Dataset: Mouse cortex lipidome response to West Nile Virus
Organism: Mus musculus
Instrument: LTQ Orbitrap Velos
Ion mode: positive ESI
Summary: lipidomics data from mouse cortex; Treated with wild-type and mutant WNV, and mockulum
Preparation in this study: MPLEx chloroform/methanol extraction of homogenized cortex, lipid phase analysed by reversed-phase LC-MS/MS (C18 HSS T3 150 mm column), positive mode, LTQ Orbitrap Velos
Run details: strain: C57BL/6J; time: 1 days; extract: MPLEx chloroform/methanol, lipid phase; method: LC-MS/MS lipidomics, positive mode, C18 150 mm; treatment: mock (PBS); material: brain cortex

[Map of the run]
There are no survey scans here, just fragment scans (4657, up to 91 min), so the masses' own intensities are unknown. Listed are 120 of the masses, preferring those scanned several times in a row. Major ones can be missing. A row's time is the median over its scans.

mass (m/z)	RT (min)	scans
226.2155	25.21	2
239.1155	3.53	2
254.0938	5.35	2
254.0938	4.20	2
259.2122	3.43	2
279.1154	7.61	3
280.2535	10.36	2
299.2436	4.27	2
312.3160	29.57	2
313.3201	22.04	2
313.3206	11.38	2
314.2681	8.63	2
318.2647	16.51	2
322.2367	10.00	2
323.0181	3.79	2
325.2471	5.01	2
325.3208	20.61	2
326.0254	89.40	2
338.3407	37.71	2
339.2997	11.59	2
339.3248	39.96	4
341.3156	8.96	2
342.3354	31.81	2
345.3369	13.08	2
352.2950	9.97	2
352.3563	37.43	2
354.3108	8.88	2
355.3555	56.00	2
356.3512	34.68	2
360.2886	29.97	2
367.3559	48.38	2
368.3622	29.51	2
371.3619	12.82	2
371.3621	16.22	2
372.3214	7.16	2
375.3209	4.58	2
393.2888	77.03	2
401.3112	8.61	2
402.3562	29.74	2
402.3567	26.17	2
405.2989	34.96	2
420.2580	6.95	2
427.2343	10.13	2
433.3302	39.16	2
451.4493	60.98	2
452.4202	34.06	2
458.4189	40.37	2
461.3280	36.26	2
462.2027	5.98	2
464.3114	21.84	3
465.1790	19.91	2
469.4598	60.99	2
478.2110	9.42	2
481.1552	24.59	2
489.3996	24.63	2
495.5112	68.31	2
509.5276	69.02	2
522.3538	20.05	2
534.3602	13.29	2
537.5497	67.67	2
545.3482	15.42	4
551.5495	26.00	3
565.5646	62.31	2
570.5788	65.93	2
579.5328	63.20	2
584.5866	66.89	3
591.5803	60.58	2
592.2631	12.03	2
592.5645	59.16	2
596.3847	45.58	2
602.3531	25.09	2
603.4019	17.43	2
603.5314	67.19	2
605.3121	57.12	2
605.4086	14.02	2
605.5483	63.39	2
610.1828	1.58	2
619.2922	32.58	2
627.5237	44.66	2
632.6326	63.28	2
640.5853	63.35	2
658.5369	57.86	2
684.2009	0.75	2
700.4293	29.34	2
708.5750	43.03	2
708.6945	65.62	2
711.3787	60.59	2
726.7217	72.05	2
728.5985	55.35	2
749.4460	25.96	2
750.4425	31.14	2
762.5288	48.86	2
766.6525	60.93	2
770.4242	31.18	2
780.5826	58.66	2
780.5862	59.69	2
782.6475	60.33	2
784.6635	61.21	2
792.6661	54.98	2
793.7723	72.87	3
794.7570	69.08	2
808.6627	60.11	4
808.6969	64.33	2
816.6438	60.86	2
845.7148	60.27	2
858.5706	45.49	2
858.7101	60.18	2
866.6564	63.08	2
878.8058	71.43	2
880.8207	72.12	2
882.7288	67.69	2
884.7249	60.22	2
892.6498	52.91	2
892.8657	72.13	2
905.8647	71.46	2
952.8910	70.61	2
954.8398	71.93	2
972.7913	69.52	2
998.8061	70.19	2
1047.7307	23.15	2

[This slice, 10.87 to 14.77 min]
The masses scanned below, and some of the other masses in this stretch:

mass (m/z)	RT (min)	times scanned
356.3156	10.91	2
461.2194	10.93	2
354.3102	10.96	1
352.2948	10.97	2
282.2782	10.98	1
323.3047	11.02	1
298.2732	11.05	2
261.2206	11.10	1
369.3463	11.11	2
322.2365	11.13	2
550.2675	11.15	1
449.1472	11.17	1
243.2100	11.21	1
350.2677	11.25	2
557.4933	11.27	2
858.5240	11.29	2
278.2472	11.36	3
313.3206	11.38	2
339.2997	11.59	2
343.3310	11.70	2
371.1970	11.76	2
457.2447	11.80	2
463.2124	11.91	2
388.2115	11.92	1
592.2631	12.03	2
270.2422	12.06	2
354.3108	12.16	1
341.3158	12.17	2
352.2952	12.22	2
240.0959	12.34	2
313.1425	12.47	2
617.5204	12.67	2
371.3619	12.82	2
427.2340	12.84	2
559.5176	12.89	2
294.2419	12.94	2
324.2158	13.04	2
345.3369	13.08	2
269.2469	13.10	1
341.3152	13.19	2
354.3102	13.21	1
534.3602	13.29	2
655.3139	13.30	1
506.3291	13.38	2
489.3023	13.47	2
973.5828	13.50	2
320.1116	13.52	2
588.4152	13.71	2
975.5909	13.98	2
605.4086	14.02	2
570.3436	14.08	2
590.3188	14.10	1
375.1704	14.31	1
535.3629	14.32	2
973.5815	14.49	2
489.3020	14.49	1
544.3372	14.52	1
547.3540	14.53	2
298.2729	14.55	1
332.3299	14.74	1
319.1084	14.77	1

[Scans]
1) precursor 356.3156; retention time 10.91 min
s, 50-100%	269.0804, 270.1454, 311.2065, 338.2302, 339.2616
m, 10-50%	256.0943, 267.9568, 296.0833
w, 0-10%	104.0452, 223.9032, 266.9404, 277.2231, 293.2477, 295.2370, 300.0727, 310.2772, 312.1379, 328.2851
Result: Tentative composition C21H42NO3+. A better scan would help confirm this. Much of the strong signal is not assigned to this ion.

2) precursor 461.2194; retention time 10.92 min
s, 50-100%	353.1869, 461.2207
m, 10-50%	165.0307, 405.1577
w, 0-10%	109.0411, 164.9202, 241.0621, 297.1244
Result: Mass differences fit C4H8 to 405.1577. Formula candidates: C22H39O6P2+ 0.28. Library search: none.

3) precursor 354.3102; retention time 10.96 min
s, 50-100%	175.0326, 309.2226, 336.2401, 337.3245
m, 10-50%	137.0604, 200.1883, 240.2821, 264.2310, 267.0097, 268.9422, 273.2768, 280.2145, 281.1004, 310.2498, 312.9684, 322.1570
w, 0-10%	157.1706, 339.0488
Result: Tentative composition C20H40N3O2+. A better scan would help confirm this. Much of the strong signal is not assigned to this ion.

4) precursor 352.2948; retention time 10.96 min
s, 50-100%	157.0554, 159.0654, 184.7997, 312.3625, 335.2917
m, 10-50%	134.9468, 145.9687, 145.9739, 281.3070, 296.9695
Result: Tentative composition C20H38N3O2+. A better scan would help confirm this.

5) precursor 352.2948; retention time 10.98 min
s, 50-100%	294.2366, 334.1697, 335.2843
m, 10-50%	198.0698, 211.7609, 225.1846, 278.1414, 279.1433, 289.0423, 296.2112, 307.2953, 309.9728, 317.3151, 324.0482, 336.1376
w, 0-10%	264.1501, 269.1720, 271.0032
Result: Tentative composition C20H38N3O2+. A better scan would help confirm this. Much of the strong signal is not assigned to this ion.

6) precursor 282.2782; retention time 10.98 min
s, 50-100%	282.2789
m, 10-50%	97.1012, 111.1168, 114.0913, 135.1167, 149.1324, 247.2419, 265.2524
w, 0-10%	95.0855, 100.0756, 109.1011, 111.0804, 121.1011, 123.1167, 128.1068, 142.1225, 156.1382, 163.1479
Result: Tentatively the lipid FA 18:1 amide (C18H35NO, [M+H]+). Estimated probability 0.53.
Peak formulas, by exact mass: 282.2789 = C18H36NO+ precursor; 265.2524 = C18H33O+; 247.2419 = C18H31+; 156.1382 = C9H18NO+; 149.1324 = C11H17+; 142.1225 = C8H16NO+; 135.1167 = C10H15+; 128.1068 = C7H14NO+; 123.1167 = C9H15+; 121.1011 = C9H13+; 114.0913 = C6H12NO+; 111.1168 = C8H15+; 111.0804 = C7H11O+; 109.1011 = C8H13+; 100.0756 = C5H10NO+; 97.1012 = C7H13+; 95.0855 = C7H11+

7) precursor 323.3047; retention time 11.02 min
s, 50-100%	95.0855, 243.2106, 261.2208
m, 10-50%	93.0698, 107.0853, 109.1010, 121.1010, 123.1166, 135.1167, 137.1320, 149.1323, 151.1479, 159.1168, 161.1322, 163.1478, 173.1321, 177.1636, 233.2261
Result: Tentative composition C20H39N2O+. Another ion of the same compound would help confirm this. Estimated probability 0.84.
Peak formulas, by exact mass: 233.2261 = C17H29+; 177.1636 = C13H21+; 173.1321 = C13H17+; 163.1478 = C12H19+; 161.1322 = C12H17+; 159.1168 = C12H15+; 151.1479 = C11H19+; 149.1323 = C11H17+; 137.1320 = C10H17+; 135.1167 = C10H15+; 123.1166 = C9H15+; 121.1010 = C9H13+; 109.1010 = C8H13+; 107.0853 = C8H11+; 95.0855 = C7H11+; 93.0698 = C7H9+

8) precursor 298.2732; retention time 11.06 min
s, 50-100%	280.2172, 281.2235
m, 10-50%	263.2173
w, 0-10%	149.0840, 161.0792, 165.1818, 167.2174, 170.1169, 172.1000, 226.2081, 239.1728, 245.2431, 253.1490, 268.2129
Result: Tentative composition C18H36NO2+. A better scan would help confirm this. Much of the strong signal is not assigned to this ion.

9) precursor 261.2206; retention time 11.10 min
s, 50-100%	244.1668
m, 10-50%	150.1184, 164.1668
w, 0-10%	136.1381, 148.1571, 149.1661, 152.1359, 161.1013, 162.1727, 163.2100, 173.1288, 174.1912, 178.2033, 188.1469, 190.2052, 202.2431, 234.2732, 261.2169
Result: Tentative composition C18H29O+. A better scan would help confirm this. Much of the strong signal is not assigned to this ion.

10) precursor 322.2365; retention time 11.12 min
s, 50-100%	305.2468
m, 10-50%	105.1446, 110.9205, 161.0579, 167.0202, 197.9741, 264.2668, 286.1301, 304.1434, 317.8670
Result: Tentative composition C19H32NO3+. A better scan would help confirm this.

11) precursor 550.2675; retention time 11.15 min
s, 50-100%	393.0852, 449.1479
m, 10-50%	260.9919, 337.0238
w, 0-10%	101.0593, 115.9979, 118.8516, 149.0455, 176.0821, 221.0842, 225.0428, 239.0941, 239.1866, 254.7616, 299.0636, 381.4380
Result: Small ions: 149.0455 C6H5N4O+. Formula candidates: C26H40N5O6S+ 0.13. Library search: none.

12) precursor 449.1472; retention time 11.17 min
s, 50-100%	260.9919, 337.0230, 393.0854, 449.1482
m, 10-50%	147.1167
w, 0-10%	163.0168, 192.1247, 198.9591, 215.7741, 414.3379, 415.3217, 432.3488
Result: Mass differences fit C4H8 to 393.0854. Formula candidates: C20H25N4O6S+ 0.56. Top candidate: [M+H]+ of C20H24N4O6S. Under C20H25N4O6S+: assigned product ions: 393.0854 C16H17N4O6S+, 337.0230 C12H9N4O6S+, 260.9919 C6H5N4O6S+, 147.1167 C11H15+. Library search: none.

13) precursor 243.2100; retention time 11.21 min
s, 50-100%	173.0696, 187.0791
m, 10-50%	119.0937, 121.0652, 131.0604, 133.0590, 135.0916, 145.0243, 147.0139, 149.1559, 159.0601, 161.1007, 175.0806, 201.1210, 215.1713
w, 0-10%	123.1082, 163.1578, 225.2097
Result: Tentative composition C18H27+. May be an in-source fragment. Much of the strong signal is not assigned to this ion.

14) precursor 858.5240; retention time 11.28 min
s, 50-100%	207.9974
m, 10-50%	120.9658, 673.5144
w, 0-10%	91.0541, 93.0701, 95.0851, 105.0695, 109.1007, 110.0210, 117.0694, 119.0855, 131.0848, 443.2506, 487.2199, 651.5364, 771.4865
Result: C46H78NNaO10P+; most likely C46H78NO10P as [M+Na]+. No structure assigned. Estimated probability 0.79.
Peak formulas, by exact mass: 651.5364 = C43H71O4+; 207.9974 = C3H8NNaO6P+; 110.0210 = C3H5NNaO2+; 91.0541 = C7H7+

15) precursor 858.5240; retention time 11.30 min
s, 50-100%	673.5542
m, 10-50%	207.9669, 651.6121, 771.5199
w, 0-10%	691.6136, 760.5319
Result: C46H78NNaO10P+; most likely C46H78NO10P as [M+Na]+. No structure assigned. A better scan would help confirm this. Estimated probability 0.77.
Peak formulas, by exact mass: 673.5542 = C44H74NaO3+

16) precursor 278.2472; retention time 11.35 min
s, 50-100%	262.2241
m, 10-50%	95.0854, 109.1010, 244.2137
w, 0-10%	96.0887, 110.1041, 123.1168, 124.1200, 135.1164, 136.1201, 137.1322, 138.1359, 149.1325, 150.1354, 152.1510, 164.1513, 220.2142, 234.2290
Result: Ion formula C18H32NO+; adduct and structure open. A better scan would help confirm this. Much of the strong signal is not assigned to this ion.

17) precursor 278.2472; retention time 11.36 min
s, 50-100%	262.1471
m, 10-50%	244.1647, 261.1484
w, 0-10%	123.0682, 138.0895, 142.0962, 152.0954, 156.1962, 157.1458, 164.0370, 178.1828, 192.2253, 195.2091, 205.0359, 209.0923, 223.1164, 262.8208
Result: Ion formula C18H32NO+; adduct and structure open. A better scan would help confirm this. Much of the strong signal is not assigned to this ion.

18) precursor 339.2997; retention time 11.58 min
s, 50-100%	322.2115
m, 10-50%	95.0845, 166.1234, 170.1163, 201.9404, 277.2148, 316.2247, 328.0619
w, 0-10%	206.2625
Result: Ion formula C20H39N2O2+; adduct and structure open. A better scan would help confirm this.

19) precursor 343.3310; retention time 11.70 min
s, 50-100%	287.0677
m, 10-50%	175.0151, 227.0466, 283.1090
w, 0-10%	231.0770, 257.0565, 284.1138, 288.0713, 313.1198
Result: Tentative composition C20H43N2O2+. A better scan would help confirm this.

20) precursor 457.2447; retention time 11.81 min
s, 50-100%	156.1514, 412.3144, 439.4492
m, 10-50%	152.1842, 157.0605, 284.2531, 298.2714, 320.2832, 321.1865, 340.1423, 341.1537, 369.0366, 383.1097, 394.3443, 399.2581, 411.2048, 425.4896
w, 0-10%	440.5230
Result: Mass differences fit C2H6O to 411.2048. Small ions: 157.0605 C6H9N2O3+. No formula scored well. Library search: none.

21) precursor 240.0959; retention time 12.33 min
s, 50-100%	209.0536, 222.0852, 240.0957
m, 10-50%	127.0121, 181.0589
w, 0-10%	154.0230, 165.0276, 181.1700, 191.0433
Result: Mass differences fit H2O to 222.0852, CH5N to 209.0536. No formula scored well. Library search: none.

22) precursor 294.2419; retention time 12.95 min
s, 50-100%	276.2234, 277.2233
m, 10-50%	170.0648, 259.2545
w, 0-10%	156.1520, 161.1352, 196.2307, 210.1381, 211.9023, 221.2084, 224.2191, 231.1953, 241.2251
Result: Ion formula C18H32NO2+; adduct and structure open. A better scan would help confirm this. Much of the strong signal is not assigned to this ion.

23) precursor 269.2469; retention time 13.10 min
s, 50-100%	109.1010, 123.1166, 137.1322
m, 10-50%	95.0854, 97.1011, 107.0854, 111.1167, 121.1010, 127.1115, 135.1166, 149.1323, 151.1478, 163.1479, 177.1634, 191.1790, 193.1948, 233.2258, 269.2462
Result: Ion formula C17H33O2+; adduct and structure open. Estimated probability 1.00.
Peak formulas, by exact mass: 269.2462 = C17H33O2+ precursor; 233.2258 = C17H29+; 193.1948 = C14H25+; 191.1790 = C14H23+; 151.1478 = C11H19+; 137.1322 = C10H17+; 135.1166 = C10H15+; 127.1115 = C8H15O+; 123.1166 = C9H15+; 121.1010 = C9H13+; 111.1167 = C8H15+; 109.1010 = C8H13+; 107.0854 = C8H11+; 97.1011 = C7H13+; 95.0854 = C7H11+

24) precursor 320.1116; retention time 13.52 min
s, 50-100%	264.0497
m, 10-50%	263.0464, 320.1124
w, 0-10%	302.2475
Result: Tentative composition C16H16FN2O4+. What was isolated is the M+1 isotope of that ion.

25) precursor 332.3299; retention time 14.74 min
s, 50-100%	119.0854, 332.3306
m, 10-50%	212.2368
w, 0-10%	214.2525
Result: Ion formula C23H42N+; adduct and structure open. Estimated probability 1.00.
Peak formulas, by exact mass: 332.3306 = C23H42N+ precursor; 214.2525 = C14H32N+; 212.2368 = C14H30N+; 119.0854 = C9H11+

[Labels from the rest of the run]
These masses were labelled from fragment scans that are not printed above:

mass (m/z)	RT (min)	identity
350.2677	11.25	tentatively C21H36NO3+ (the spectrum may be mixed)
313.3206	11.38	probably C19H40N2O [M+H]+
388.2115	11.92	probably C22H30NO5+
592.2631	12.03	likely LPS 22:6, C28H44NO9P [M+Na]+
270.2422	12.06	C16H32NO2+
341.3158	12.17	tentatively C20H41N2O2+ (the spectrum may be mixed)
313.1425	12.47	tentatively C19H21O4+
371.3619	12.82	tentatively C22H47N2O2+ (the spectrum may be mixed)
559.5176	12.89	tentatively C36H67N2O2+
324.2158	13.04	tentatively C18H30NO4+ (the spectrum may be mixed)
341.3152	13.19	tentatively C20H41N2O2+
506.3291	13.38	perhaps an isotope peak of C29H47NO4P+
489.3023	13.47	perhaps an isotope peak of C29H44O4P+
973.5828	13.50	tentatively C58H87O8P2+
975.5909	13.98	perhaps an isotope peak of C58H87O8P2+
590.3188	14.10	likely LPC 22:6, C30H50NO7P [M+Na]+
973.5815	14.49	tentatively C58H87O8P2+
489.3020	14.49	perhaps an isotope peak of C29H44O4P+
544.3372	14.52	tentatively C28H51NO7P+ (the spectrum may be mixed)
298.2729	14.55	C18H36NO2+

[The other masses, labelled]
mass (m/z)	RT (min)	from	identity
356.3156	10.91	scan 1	tentatively C21H42NO3+ (the spectrum may be mixed)
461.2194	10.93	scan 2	unknown
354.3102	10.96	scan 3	tentatively C20H40N3O2+ (the spectrum may be mixed)
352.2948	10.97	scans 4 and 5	tentatively C20H38N3O2+
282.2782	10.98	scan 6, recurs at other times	tentatively FA 18:1 amide, C18H35NO [M+H]+, usually a lab contaminant (perhaps background, or a peak's tail)
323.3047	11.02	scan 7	tentatively C20H39N2O+
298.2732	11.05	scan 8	tentatively C18H36NO2+ (the spectrum may be mixed)
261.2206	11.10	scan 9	tentatively C18H29O+ (the spectrum may be mixed)
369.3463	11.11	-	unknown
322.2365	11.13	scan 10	tentatively C19H32NO3+
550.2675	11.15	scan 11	unknown
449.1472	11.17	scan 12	unknown
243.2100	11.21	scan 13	tentatively C18H27+ (the spectrum may be mixed)
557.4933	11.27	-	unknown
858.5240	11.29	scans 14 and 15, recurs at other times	probably C46H78NO10P [M+Na]+ (perhaps background, or a peak's tail)
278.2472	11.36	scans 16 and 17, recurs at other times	probably C18H32NO+ (the spectrum may be mixed) (perhaps background, or a peak's tail)
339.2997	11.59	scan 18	probably C20H39N2O2+
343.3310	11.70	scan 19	tentatively C20H43N2O2+
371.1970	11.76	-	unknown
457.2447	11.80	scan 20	unknown
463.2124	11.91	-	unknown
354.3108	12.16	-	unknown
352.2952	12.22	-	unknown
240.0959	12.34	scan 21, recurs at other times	unknown (perhaps background, or a peak's tail)
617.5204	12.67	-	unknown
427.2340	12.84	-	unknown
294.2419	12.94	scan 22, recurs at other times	probably C18H32NO2+ (the spectrum may be mixed) (perhaps background, or a peak's tail)
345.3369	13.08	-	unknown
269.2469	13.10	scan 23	C17H33O2+
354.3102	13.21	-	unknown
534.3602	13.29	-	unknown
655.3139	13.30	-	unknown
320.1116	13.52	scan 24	perhaps an isotope peak of C16H16FN2O4+
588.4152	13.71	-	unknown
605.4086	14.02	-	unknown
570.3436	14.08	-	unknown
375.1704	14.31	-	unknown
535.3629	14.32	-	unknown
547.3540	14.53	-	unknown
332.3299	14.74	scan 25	C23H42N+
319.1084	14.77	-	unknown